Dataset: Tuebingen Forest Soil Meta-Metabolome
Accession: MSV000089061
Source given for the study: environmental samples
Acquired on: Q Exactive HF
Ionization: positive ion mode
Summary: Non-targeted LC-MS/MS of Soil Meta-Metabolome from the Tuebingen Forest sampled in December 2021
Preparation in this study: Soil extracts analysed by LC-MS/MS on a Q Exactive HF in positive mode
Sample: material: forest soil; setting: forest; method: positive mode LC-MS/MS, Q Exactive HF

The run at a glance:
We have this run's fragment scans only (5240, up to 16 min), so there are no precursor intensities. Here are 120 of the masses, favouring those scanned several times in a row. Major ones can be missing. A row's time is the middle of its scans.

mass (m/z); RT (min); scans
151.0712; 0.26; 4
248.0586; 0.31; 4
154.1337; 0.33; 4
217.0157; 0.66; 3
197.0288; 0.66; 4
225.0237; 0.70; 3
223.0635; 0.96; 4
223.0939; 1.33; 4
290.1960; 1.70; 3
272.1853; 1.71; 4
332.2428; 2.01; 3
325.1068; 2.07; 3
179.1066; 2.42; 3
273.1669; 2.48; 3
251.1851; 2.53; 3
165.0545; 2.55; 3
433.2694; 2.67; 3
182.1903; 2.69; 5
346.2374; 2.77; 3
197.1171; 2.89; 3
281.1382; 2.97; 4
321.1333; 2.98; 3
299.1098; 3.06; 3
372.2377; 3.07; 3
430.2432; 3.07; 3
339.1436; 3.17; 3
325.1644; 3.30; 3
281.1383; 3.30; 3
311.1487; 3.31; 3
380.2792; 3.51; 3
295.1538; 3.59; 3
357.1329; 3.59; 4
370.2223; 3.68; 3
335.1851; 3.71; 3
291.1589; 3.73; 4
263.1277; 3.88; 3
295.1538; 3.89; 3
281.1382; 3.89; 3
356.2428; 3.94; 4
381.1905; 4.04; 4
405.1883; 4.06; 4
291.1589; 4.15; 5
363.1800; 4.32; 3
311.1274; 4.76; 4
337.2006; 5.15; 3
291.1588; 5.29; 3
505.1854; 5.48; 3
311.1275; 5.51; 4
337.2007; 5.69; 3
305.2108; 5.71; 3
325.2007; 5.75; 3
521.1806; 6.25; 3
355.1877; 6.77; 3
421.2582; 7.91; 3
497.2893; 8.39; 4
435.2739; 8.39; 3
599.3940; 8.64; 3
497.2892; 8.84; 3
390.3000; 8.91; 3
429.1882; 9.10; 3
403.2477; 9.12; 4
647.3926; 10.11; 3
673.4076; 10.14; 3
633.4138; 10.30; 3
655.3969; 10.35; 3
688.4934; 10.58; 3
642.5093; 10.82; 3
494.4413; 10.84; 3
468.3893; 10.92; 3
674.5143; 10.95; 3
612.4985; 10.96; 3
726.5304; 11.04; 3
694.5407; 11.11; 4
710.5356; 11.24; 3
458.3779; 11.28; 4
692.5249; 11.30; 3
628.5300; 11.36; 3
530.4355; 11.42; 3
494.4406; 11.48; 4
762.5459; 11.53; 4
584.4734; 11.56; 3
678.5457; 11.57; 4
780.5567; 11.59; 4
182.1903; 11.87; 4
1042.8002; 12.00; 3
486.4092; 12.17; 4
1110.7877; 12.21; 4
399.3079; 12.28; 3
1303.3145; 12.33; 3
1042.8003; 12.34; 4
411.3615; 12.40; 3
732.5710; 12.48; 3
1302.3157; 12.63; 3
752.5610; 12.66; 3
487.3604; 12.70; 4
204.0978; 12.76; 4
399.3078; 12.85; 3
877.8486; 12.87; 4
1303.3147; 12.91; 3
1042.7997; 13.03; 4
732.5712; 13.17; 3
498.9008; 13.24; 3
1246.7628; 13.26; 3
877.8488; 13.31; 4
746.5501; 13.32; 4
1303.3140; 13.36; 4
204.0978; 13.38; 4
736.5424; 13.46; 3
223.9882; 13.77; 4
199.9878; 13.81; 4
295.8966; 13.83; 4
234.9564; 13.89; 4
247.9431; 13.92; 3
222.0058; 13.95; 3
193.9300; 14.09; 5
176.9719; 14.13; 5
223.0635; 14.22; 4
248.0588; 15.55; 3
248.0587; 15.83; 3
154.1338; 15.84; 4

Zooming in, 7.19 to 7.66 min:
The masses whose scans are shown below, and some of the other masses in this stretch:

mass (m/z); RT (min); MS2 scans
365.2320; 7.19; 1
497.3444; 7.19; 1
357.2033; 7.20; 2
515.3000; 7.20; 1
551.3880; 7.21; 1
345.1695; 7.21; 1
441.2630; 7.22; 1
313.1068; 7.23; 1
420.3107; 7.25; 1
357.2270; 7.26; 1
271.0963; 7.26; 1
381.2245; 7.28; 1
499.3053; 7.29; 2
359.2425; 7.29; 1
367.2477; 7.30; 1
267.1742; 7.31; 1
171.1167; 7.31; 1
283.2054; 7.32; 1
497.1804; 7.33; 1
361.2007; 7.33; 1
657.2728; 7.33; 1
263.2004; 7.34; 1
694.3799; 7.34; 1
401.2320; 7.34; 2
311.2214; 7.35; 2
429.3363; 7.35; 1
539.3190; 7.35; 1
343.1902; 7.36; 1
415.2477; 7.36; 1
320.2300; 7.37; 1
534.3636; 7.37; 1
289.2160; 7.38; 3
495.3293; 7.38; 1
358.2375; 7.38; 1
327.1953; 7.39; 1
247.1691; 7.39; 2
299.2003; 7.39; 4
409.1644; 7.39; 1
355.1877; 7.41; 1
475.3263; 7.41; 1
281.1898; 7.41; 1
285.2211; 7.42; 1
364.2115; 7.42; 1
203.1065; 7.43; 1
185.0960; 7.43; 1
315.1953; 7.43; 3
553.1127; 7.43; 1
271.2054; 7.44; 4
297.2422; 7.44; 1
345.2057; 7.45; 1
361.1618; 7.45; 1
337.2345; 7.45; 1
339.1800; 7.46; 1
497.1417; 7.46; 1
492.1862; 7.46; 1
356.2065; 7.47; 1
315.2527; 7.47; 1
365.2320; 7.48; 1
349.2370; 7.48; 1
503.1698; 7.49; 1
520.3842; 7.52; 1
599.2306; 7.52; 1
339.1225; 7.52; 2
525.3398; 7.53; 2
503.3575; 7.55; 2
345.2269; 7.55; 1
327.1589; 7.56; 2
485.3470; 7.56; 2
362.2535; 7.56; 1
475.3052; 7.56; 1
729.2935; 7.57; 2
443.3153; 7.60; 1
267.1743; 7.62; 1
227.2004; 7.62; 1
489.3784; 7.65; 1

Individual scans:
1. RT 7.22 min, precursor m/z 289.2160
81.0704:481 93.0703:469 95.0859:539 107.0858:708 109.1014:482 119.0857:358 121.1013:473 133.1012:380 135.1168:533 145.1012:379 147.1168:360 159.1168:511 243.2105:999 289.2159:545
Composition C19H29O2+; not identified further. Estimated probability 1.00.
Annotated peaks: 81.0704: C6H9+; 93.0703: C7H9+; 95.0859: C7H11+; 107.0858: C8H11+; 109.1014: C8H13+; 119.0857: C9H11+; 243.2105: C18H27+ loss of CH2O2; 289.2159: precursor

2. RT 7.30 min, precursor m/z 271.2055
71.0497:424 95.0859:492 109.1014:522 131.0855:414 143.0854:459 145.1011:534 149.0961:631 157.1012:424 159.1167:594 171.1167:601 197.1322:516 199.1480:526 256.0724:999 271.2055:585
Composition C19H27O+; not identified further. Estimated probability 1.00.
Annotated peaks: 71.0497: C4H7O+; 95.0859: C7H11+; 109.1014: C8H13+; 143.0854: C11H11+; 197.1322: C15H17+ loss of C4H10O; 199.1480: C15H19+ loss of C4H8O; 271.2055: precursor

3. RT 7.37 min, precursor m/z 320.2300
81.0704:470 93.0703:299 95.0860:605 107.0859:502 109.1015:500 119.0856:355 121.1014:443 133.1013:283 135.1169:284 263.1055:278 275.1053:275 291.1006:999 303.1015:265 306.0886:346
C20H31O3+; most likely C20H30O3 as [M+H]+. No structure assigned. The selected precursor is its M+1 isotope peak. Estimated probability 0.74.

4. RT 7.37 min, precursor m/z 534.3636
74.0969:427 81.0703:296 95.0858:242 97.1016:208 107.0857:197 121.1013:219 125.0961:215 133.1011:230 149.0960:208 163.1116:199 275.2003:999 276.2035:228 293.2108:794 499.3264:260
Losses from the precursor: H2O + NH3 to 499.3264. Formula candidates: C27H52NO9+, score 0.66. If C27H52NO9+: fragment formulas: 499.3264 C27H47O8+, 293.2108 C18H29O3+, 275.2003 C18H27O2+, 163.1116 C11H15O+, 125.0961 C8H13O+, 107.0857 C8H11+, 97.1016 C7H13+, 95.0858 C7H11+, 81.0703 C6H9+. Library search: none.

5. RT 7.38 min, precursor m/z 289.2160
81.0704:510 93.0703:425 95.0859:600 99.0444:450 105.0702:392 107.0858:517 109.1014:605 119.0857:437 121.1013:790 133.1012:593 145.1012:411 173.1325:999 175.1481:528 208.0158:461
Composition C19H29O2+; not identified further. Estimated probability 1.00.
Annotated peaks: 81.0704: C6H9+; 93.0703: C7H9+; 95.0859: C7H11+; 99.0444: C5H7O2+; 105.0702: C8H9+; 107.0858: C8H11+; 109.1014: C8H13+; 119.0857: C9H11+; 175.1481: C13H19+

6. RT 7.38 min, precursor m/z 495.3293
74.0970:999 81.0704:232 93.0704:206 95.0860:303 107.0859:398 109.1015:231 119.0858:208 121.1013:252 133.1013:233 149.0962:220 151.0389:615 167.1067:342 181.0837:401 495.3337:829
By mass alone: 119.0858 C9H11+, 109.1015 C8H13+, 107.0859 C8H11+, 95.0860 C7H11+, 93.0704 C7H9+, 81.0704 C6H9+. No formula scored well. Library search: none.

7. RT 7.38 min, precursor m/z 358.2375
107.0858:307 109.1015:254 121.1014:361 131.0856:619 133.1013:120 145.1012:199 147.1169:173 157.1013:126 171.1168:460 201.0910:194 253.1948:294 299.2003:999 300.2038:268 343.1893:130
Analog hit: a known compound | C=CC1(C)C=C2C(O)CC3C(C)(C(=O)O)CCCC3(C)C2CC1 | [M+CH3CN+H]+ | delta -2.0157 | -H2. 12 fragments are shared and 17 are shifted. So [M+CH3CN+H]+ of C20H28O3. Treat the relationship as a lead only.
Annotated peaks: 107.0858: C8H11+; 109.1015: C8H13+; 253.1948: C19H25+; 299.2003: C20H27O2+ loss of C2H5NO

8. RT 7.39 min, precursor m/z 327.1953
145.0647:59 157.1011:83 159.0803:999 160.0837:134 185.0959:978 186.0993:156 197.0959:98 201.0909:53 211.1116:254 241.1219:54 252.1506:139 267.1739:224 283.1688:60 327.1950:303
C21H27O3+; most likely C21H26O3 as [M+H]+. No structure assigned. Estimated probability 0.70.
Annotated peaks: 145.0647: C10H9O+; 159.0803: C11H11O+; 185.0959: C13H13O+; 197.0959: C14H13O+; 201.0909: C13H13O2+; 211.1116: C15H15O+; 241.1219: C16H17O2+ loss of C5H10O; 252.1506: C18H20O+•; 267.1739: C19H23O+ loss of C2H4O2; 283.1688: C19H23O2+ loss of C2H4O; 327.1950: precursor
Structure candidates for C21H26O3 [M+H]+, most likely first: COC(=O)C1(C)CCCC2(C)c3ccc(C=CC=O)cc3CCC12: 0.07; C=C(C)c1ccc2c(c1)C(=O)CC1C(C)(C(=O)OC)CCCC21C (in silico): 0.06; none of these: 0.87

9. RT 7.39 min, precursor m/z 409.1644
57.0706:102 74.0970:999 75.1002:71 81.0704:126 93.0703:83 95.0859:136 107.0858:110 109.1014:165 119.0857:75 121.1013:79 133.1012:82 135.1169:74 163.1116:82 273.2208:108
By mass alone: 163.1116 C11H15O+, 119.0857 C9H11+, 109.1014 C8H13+, 107.0858 C8H11+, 95.0859 C7H11+, 93.0703 C7H9+, 81.0704 C6H9+, 74.0970 C4H12N+. No formula scored well. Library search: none.

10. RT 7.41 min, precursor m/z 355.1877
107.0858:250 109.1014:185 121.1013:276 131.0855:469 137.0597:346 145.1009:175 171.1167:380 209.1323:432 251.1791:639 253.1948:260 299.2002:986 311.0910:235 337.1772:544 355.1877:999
Tentative composition C20H28NaO4+. Estimated probability 0.61.
Annotated peaks: 107.0858: C8H11+; 109.1014: C8H13+; 137.0597: C8H9O2+; 209.1323: C16H17+; 251.1791: C19H23+; 253.1948: C19H25+; 337.1772: C20H26NaO3+ loss of H2O; 355.1877: precursor

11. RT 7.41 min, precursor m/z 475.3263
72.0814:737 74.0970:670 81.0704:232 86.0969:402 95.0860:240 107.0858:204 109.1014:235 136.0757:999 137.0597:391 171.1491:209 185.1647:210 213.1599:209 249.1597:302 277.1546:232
By mass alone: 171.1491 C9H19N2O+, 137.0597 C8H9O2+, 136.0757 C8H10NO+, 109.1014 C8H13+, 107.0858 C8H11+, 95.0860 C7H11+, 86.0969 C5H12N+, 81.0704 C6H9+. Often a marker: 136.0757 (tyrosine immonium), 86.0969 (leucine or isoleucine immonium); isomers are possible. No formula scored well. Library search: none.

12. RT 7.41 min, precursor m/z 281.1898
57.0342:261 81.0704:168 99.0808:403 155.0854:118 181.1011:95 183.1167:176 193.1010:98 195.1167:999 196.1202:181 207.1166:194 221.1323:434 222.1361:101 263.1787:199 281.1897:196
Composition C20H25O+; not identified further. Estimated probability 1.00.
Annotated peaks: 57.0342: C3H5O+; 81.0704: C6H9+; 99.0808: C6H11O+; 155.0854: C12H11+; 181.1011: C14H13+; 183.1167: C14H15+ loss of C6H10O; 193.1010: C15H13+ loss of C5H12O; 195.1167: C15H15+ loss of C5H10O; 207.1166: C16H15+ loss of C4H10O; 221.1323: C17H17+ loss of C3H8O; 263.1787: C20H23+ loss of H2O; 281.1897: precursor

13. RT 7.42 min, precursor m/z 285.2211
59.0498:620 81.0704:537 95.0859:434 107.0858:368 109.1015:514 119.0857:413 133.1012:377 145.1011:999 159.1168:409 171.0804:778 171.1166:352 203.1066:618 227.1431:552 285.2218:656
Composition C20H29O+; not identified further. Estimated probability 1.00.
Annotated peaks: 59.0498: C3H7O+; 81.0704: C6H9+; 95.0859: C7H11+; 107.0858: C8H11+; 109.1015: C8H13+; 119.0857: C9H11+; 171.0804: C12H11O+; 227.1431: C16H19O+ loss of C4H10; 285.2218: precursor

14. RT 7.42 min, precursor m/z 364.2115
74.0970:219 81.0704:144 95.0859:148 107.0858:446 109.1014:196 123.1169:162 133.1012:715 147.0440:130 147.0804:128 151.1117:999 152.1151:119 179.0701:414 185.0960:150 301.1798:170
Composition C20H30NO5+; not identified further. Estimated probability 1.00.
Annotated peaks: 81.0704: C6H9+; 95.0859: C7H11+; 107.0858: C8H11+; 109.1014: C8H13+; 123.1169: C9H15+; 147.0440: C9H7O2+; 151.1117: C10H15O+; 179.0701: C10H11O3+; 185.0960: C13H13O+; 301.1798: C19H25O3+ loss of CH5NO2

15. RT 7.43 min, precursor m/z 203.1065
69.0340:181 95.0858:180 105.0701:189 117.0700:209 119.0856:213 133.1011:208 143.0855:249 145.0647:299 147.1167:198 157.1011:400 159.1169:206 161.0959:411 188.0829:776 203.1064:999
Composition C13H15O2+; not identified further. Estimated probability 0.96.
Annotated peaks: 69.0340: C4H5O+; 95.0858: C7H11+; 105.0701: C8H9+ loss of C5H6O2; 117.0700: C9H9+ loss of C4H6O2; 119.0856: C9H11+ loss of C4H4O2; 143.0855: C11H11+ loss of C2H4O2; 145.0647: C10H9O+ loss of C3H6O; 161.0959: C11H13O+ loss of C2H2O; 188.0829: C12H12O2+•; 203.1064: precursor

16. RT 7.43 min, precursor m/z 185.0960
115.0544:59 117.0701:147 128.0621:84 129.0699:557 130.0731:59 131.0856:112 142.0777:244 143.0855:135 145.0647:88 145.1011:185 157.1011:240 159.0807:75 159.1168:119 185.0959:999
Composition C13H13O+; not identified further. Estimated probability 1.00.
Annotated peaks: 115.0544: C9H7+ loss of C4H6O; 117.0701: C9H9+ loss of C4H4O; 128.0621: C10H8+•; 129.0699: C10H9+ loss of C3H4O; 142.0777: C11H10+•; 143.0855: C11H11+ loss of C2H2O; 145.0647: C10H9O+ loss of C3H4; 159.0807: C11H11O+ loss of C2H2; 185.0959: precursor

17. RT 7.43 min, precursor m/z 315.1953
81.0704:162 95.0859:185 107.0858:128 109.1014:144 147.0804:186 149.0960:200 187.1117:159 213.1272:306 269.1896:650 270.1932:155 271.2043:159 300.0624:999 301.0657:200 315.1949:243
Composition C20H27O3+; not identified further. Estimated probability 1.00.
Annotated peaks: 81.0704: C6H9+; 95.0859: C7H11+; 107.0858: C8H11+; 109.1014: C8H13+; 187.1117: C13H15O+; 213.1272: C15H17O+; 269.1896: C19H25O+ loss of CH2O2; 315.1949: precursor
Structure candidates for C20H26O3 [M+H]+, most likely first: CC(C)c1ccc2c(c1)C(=O)CC1C(C)(C(=O)O)CCCC21C: 0.15; 12-Oxograndiflorenic acid, C=C1CC23CCC4C(C)(C(=O)O)CCCC4(C)C2=CC(=O)C1C3: 0.06; C=CC1(C)C=C2CCC3C(C)(C(=O)O)CCCC3(C)C2=CC1=O (in silico): 0.03; none of these: 0.76

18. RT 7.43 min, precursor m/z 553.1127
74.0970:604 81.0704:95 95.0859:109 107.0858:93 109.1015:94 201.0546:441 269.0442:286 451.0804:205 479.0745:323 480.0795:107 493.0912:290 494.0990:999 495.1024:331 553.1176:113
By mass alone: 109.1015 C8H13+, 107.0858 C8H11+, 95.0859 C7H11+, 81.0704 C6H9+. No formula scored well. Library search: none.

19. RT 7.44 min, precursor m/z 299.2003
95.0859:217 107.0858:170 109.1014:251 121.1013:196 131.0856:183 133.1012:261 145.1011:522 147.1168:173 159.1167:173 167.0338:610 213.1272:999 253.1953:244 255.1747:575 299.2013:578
Composition C20H27O2+; not identified further. Estimated probability 1.00.
Annotated peaks: 95.0859: C7H11+; 107.0858: C8H11+; 109.1014: C8H13+; 213.1272: C15H17O+ loss of C5H10O; 253.1953: C19H25+ loss of CH2O2; 255.1747: C18H23O+ loss of C2H4O; 299.2013: precursor

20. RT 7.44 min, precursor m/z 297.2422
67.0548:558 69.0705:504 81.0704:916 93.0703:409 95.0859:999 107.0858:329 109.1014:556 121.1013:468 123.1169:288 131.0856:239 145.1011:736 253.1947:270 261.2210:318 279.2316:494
A weak lead: FA 18:1;O2, C18H34O4, [M+H-H2O]+. Estimated probability 0.54.
Annotated peaks: 67.0548: C5H7+; 69.0705: C5H9+; 81.0704: C6H9+; 93.0703: C7H9+; 95.0859: C7H11+; 107.0858: C8H11+; 109.1014: C8H13+; 123.1169: C9H15+; 261.2210: C18H29O+ loss of 2 H2O; 279.2316: C18H31O2+ loss of H2O

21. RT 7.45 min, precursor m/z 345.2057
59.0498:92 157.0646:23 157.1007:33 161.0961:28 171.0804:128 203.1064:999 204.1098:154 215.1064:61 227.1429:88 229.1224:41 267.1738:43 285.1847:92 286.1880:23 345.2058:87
C21H29O4+; most likely C21H28O4 as [M+H]+. No structure assigned. Estimated probability 0.94. Class: Prenol lipids.
Annotated peaks: 59.0498: C3H7O+; 171.0804: C12H11O+; 203.1064: C13H15O2+; 215.1064: C14H15O2+; 227.1429: C16H19O+; 229.1224: C15H17O2+; 267.1738: C19H23O+ loss of C2H6O3; 285.1847: C19H25O2+ loss of C2H4O2; 345.2058: precursor
Structure candidates for C21H28O4 [M+H]+, most likely first: Methyl 15-hydroxy-7-oxodehydroabietate, COC(=O)C1(C)CCCC2(C)c3ccc(C(C)(C)O)cc3C(=O)CC12: 0.38; COC(=O)C1(C)CCCC2(C)c3cc(OC)c(C(C)=O)cc3CCC12: 0.27; COC(=O)C1(C)CCCC2(C)c3cc(O)c(C(C)C)cc3C(=O)CC12: 0.05; none of these: 0.30

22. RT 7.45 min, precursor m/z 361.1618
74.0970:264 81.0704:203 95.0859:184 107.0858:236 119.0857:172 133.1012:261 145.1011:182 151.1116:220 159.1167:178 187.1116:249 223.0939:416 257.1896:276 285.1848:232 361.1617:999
C18H26NaO6+; most likely C18H26O6 as [M+Na]+. No structure assigned. This ion alone may not settle the call. Estimated probability 0.92.
Annotated peaks: 81.0704: C6H9+; 95.0859: C7H11+; 107.0858: C8H11+; 119.0857: C9H11+; 151.1116: C10H15O+; 187.1116: C13H15O+; 223.0939: C10H16NaO4+; 361.1617: precursor

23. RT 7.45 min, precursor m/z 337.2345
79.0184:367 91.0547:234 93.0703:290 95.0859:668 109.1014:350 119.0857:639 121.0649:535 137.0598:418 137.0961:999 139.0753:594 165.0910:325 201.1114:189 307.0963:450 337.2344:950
C18H34NaO4+; most likely C18H34O4 as [M+Na]+. No structure assigned. This ion alone may not settle the call. Estimated probability 0.87.
Annotated peaks: 79.0184: C5H3O+; 91.0547: C7H7+; 93.0703: C7H9+; 95.0859: C7H11+; 109.1014: C8H13+; 119.0857: C9H11+; 121.0649: C8H9O+; 137.0598: C8H9O2+; 137.0961: C9H13O+; 139.0753: C8H11O2+; 165.0910: C10H13O2+; 201.1114: C10H17O4+; 337.2344: precursor

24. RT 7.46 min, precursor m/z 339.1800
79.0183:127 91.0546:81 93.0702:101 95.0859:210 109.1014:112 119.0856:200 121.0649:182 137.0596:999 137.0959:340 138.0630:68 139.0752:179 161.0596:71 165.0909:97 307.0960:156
Appears at about the same time as scan 22, and together they fit one molecule, C18H26O6, as [M+Na]+ there and [M+H]+ here. That would make the ion C18H27O6+.
Annotated peaks: 79.0183: C5H3O+; 91.0546: C7H7+; 93.0702: C7H9+; 95.0859: C7H11+; 109.1014: C8H13+; 119.0856: C9H11+; 121.0649: C8H9O+; 137.0596: C8H9O2+; 137.0959: C9H13O+; 139.0752: C8H11O2+; 161.0596: C10H9O2+; 165.0909: C10H13O2+

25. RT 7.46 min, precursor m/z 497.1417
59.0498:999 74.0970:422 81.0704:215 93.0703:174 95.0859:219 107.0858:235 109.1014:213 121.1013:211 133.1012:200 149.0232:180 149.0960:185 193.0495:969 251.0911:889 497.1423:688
By mass alone: 149.0232 C8H5O3+, 109.1014 C8H13+, 107.0858 C8H11+, 95.0859 C7H11+, 93.0703 C7H9+. Often a marker: 149.0232 (phthalate); isomers are possible. No formula scored well. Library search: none.

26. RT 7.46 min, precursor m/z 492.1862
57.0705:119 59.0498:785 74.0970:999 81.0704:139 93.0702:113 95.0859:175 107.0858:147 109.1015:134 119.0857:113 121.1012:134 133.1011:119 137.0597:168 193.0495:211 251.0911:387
By mass alone: 119.0857 C9H11+, 109.1015 C8H13+, 107.0858 C8H11+, 95.0859 C7H11+, 93.0702 C7H9+, 81.0704 C6H9+, 74.0970 C4H12N+. No formula scored well. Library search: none.

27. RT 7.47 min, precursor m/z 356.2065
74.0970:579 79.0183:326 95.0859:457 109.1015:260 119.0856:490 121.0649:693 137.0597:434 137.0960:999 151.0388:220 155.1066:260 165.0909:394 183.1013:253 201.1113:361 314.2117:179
Elutes with scan 22, and the two masses fit one molecule, C18H26O6, as [M+Na]+ there and [M+NH4]+ here. So this ion is probably C18H30NO6+.
Annotated peaks: 79.0183: C5H3O+; 95.0859: C7H11+; 109.1015: C8H13+; 119.0856: C9H11+; 121.0649: C8H9O+; 137.0597: C8H9O2+; 137.0960: C9H13O+; 151.0388: C8H7O3+; 155.1066: C9H15O2+; 165.0909: C10H13O2+; 183.1013: C10H15O3+

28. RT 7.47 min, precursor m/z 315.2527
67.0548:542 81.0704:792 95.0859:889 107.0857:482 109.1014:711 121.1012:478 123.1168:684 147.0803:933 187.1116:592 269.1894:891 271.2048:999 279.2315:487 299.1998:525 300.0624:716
Appears at about the same time as scan 20, and the two masses fit one molecule, C18H34O4, as [M+H-H2O]+ there and [M+H]+ here. So this ion is probably C18H35O4+.
Annotated peaks: 67.0548: C5H7+; 81.0704: C6H9+; 95.0859: C7H11+; 107.0857: C8H11+; 109.1014: C8H13+; 123.1168: C9H15+; 279.2315: C18H31O2+ loss of 2 H2O

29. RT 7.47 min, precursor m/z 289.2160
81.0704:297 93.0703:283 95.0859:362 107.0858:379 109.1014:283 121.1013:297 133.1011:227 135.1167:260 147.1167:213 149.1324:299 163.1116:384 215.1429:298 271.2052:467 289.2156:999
Level 3: related to the [M+H-H2O]+ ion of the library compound, CC(C=O)=CCCC(C)C1CCC(C)C12CC=C(C)C(O)C2, with +O -CH2 (+1.9793 Da). (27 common, 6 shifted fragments) That gives C19H29O2+. The scaffold is a hypothesis.
Annotated peaks: 81.0704: C6H9+; 93.0703: C7H9+; 95.0859: C7H11+; 107.0858: C8H11+; 109.1014: C8H13+; 149.1324: C11H17+; 163.1116: C11H15O+; 215.1429: C15H19O+ loss of C4H10O; 271.2052: C19H27O+ loss of H2O; 289.2156: precursor

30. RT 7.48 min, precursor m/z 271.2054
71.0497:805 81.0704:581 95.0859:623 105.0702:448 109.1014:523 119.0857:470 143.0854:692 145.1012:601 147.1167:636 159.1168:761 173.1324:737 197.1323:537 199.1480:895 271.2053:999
Composition C19H27O+; not identified further. Estimated probability 1.00.
Annotated peaks: 71.0497: C4H7O+; 81.0704: C6H9+; 95.0859: C7H11+; 105.0702: C8H9+; 109.1014: C8H13+; 119.0857: C9H11+; 143.0854: C11H11+; 197.1323: C15H17+ loss of C4H10O; 199.1480: C15H19+ loss of C4H8O; 271.2053: precursor

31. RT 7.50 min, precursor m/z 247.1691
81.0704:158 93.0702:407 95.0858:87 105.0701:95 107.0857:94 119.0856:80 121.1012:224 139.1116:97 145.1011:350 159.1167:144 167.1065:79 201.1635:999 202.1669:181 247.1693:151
C16H23O2+; most likely C16H22O2 as [M+H]+. No structure assigned. Estimated probability 0.86.
Annotated peaks: 81.0704: C6H9+; 93.0702: C7H9+; 95.0858: C7H11+; 105.0701: C8H9+; 107.0857: C8H11+; 119.0856: C9H11+; 139.1116: C9H15O+; 167.1065: C10H15O2+ loss of C6H8; 201.1635: C15H21+ loss of CH2O2; 247.1693: precursor

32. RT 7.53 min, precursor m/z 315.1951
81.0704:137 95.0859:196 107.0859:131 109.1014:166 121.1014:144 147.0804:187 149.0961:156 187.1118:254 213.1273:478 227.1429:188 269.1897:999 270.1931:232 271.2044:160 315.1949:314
Composition C20H27O3+; not identified further. Estimated probability 1.00. Class: Prenol lipids.
Annotated peaks: 81.0704: C6H9+; 95.0859: C7H11+; 107.0859: C8H11+; 109.1014: C8H13+; 187.1118: C13H15O+; 213.1273: C15H17O+; 227.1429: C16H19O+ loss of C4H8O2; 269.1897: C19H25O+ loss of CH2O2; 315.1949: precursor

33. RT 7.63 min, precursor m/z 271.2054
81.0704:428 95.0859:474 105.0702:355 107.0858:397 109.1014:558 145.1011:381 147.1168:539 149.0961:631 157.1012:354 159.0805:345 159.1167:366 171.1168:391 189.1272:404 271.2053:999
Composition C19H27O+; not identified further. Estimated probability 1.00.
Annotated peaks: 81.0704: C6H9+; 95.0859: C7H11+; 105.0702: C8H9+; 107.0858: C8H11+; 109.1014: C8H13+; 159.0805: C11H11O+; 189.1272: C13H17O+ loss of C6H10; 271.2053: precursor

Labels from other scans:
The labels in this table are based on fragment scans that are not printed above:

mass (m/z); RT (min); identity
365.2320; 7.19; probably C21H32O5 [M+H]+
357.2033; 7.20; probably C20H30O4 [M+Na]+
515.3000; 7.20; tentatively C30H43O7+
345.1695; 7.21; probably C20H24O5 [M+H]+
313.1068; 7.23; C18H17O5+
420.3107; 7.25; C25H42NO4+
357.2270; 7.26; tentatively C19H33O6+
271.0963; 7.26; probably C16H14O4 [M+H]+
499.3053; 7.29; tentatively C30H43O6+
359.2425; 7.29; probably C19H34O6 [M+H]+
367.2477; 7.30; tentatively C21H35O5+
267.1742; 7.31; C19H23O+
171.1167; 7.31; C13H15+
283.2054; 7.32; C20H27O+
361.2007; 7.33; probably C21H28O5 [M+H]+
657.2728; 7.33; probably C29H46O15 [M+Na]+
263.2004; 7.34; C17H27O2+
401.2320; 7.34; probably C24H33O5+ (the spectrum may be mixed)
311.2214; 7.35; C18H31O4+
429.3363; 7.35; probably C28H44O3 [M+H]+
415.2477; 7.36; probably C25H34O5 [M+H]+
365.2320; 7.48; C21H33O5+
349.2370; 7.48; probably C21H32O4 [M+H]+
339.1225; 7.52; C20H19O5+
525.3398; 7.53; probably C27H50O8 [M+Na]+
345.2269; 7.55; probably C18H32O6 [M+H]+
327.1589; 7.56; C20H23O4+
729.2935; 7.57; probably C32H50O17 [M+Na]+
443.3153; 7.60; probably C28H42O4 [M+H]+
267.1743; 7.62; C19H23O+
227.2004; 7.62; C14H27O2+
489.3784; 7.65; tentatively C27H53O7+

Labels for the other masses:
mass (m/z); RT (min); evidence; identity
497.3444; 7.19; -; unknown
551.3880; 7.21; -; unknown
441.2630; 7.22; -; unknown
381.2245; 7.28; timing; probably [M+Na]+ of the molecule that gives 359.2425 (C19H34O6)
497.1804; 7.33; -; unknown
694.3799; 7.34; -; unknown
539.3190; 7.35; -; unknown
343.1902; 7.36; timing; probably [M+H-H2O]+ of the molecule that gives 361.2007 (C21H28O5)
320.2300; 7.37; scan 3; perhaps an isotope peak of C20H31O3+
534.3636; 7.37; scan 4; unknown
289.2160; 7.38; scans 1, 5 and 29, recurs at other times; C19H29O2+ (perhaps background, or a peak's tail)
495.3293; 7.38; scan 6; unknown
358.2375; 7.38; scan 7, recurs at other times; probably C20H28O3 [M+CH3CN+H]+ (perhaps background, or a peak's tail)
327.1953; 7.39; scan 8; probably C21H26O3 [M+H]+
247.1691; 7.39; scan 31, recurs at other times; probably C16H22O2 [M+H]+ (perhaps background, or a peak's tail)
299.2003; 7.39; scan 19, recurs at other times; C20H27O2+ (perhaps background, or a peak's tail)
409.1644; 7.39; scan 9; unknown
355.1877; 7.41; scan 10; tentatively C20H28NaO4+
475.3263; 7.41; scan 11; unknown
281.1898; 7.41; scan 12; C20H25O+
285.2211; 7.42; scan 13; C20H29O+
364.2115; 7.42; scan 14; C20H30NO5+
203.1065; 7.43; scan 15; C13H15O2+
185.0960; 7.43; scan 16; C13H13O+
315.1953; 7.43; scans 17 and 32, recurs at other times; C20H27O3+ (perhaps background, or a peak's tail)
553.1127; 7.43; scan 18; unknown
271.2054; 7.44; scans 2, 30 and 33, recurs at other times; C19H27O+ (perhaps background, or a peak's tail)
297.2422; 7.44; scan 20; tentatively FA 18:1;O2, C18H34O4 [M+H-H2O]+
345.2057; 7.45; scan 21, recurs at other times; probably C21H28O4 [M+H]+ (perhaps background, or a peak's tail)
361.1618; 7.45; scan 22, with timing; probably [M+Na]+ of the molecule that gives 339.1800 (C18H26O6)
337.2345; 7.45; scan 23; probably C18H34O4 [M+Na]+
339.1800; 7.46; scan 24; probably C18H26O6 [M+H]+
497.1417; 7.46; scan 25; unknown
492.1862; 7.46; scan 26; unknown
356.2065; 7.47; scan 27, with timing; probably [M+NH4]+ of the molecule that gives 339.1800 (C18H26O6)
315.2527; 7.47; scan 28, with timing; probably [M+H]+ of the molecule that gives 297.2422 (tentatively FA 18:1;O2)
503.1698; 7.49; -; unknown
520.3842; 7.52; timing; probably [M+NH4]+ of the molecule that gives 525.3398 (C27H50O8)
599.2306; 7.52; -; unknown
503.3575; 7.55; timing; probably [M+H]+ of the molecule that gives 525.3398 (C27H50O8)
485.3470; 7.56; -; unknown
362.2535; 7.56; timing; probably [M+NH4]+ of the molecule that gives 345.2269 (C18H32O6)
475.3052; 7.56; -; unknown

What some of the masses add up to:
- At 7.29 min, 2 masses probably come from one molecule, C19H34O6: 359.2425 [M+H]+ and 381.2245 [M+Na]+.
- At 7.33 min, 2 masses probably come from one molecule, C21H28O5: 361.2007 [M+H]+ and 343.1902 [M+H-H2O]+.
- At 7.44 min, 2 masses probably come from one molecule, tentatively FA 18:1;O2 (C18H34O4): 297.2422 [M+H-H2O]+ and 315.2527 [M+H]+.
- At 7.46 min, 3 masses probably come from one molecule, C18H26O6: 339.1800 [M+H]+, 361.1618 [M+Na]+ and 356.2065 [M+NH4]+.
- At 7.53 min, 3 masses probably come from one molecule, C27H50O8: 525.3398 [M+Na]+, 503.3575 [M+H]+ and 520.3842 [M+NH4]+.
- At 7.55 min, 2 masses probably come from one molecule, C18H32O6: 345.2269 [M+H]+ and 362.2535 [M+NH4]+.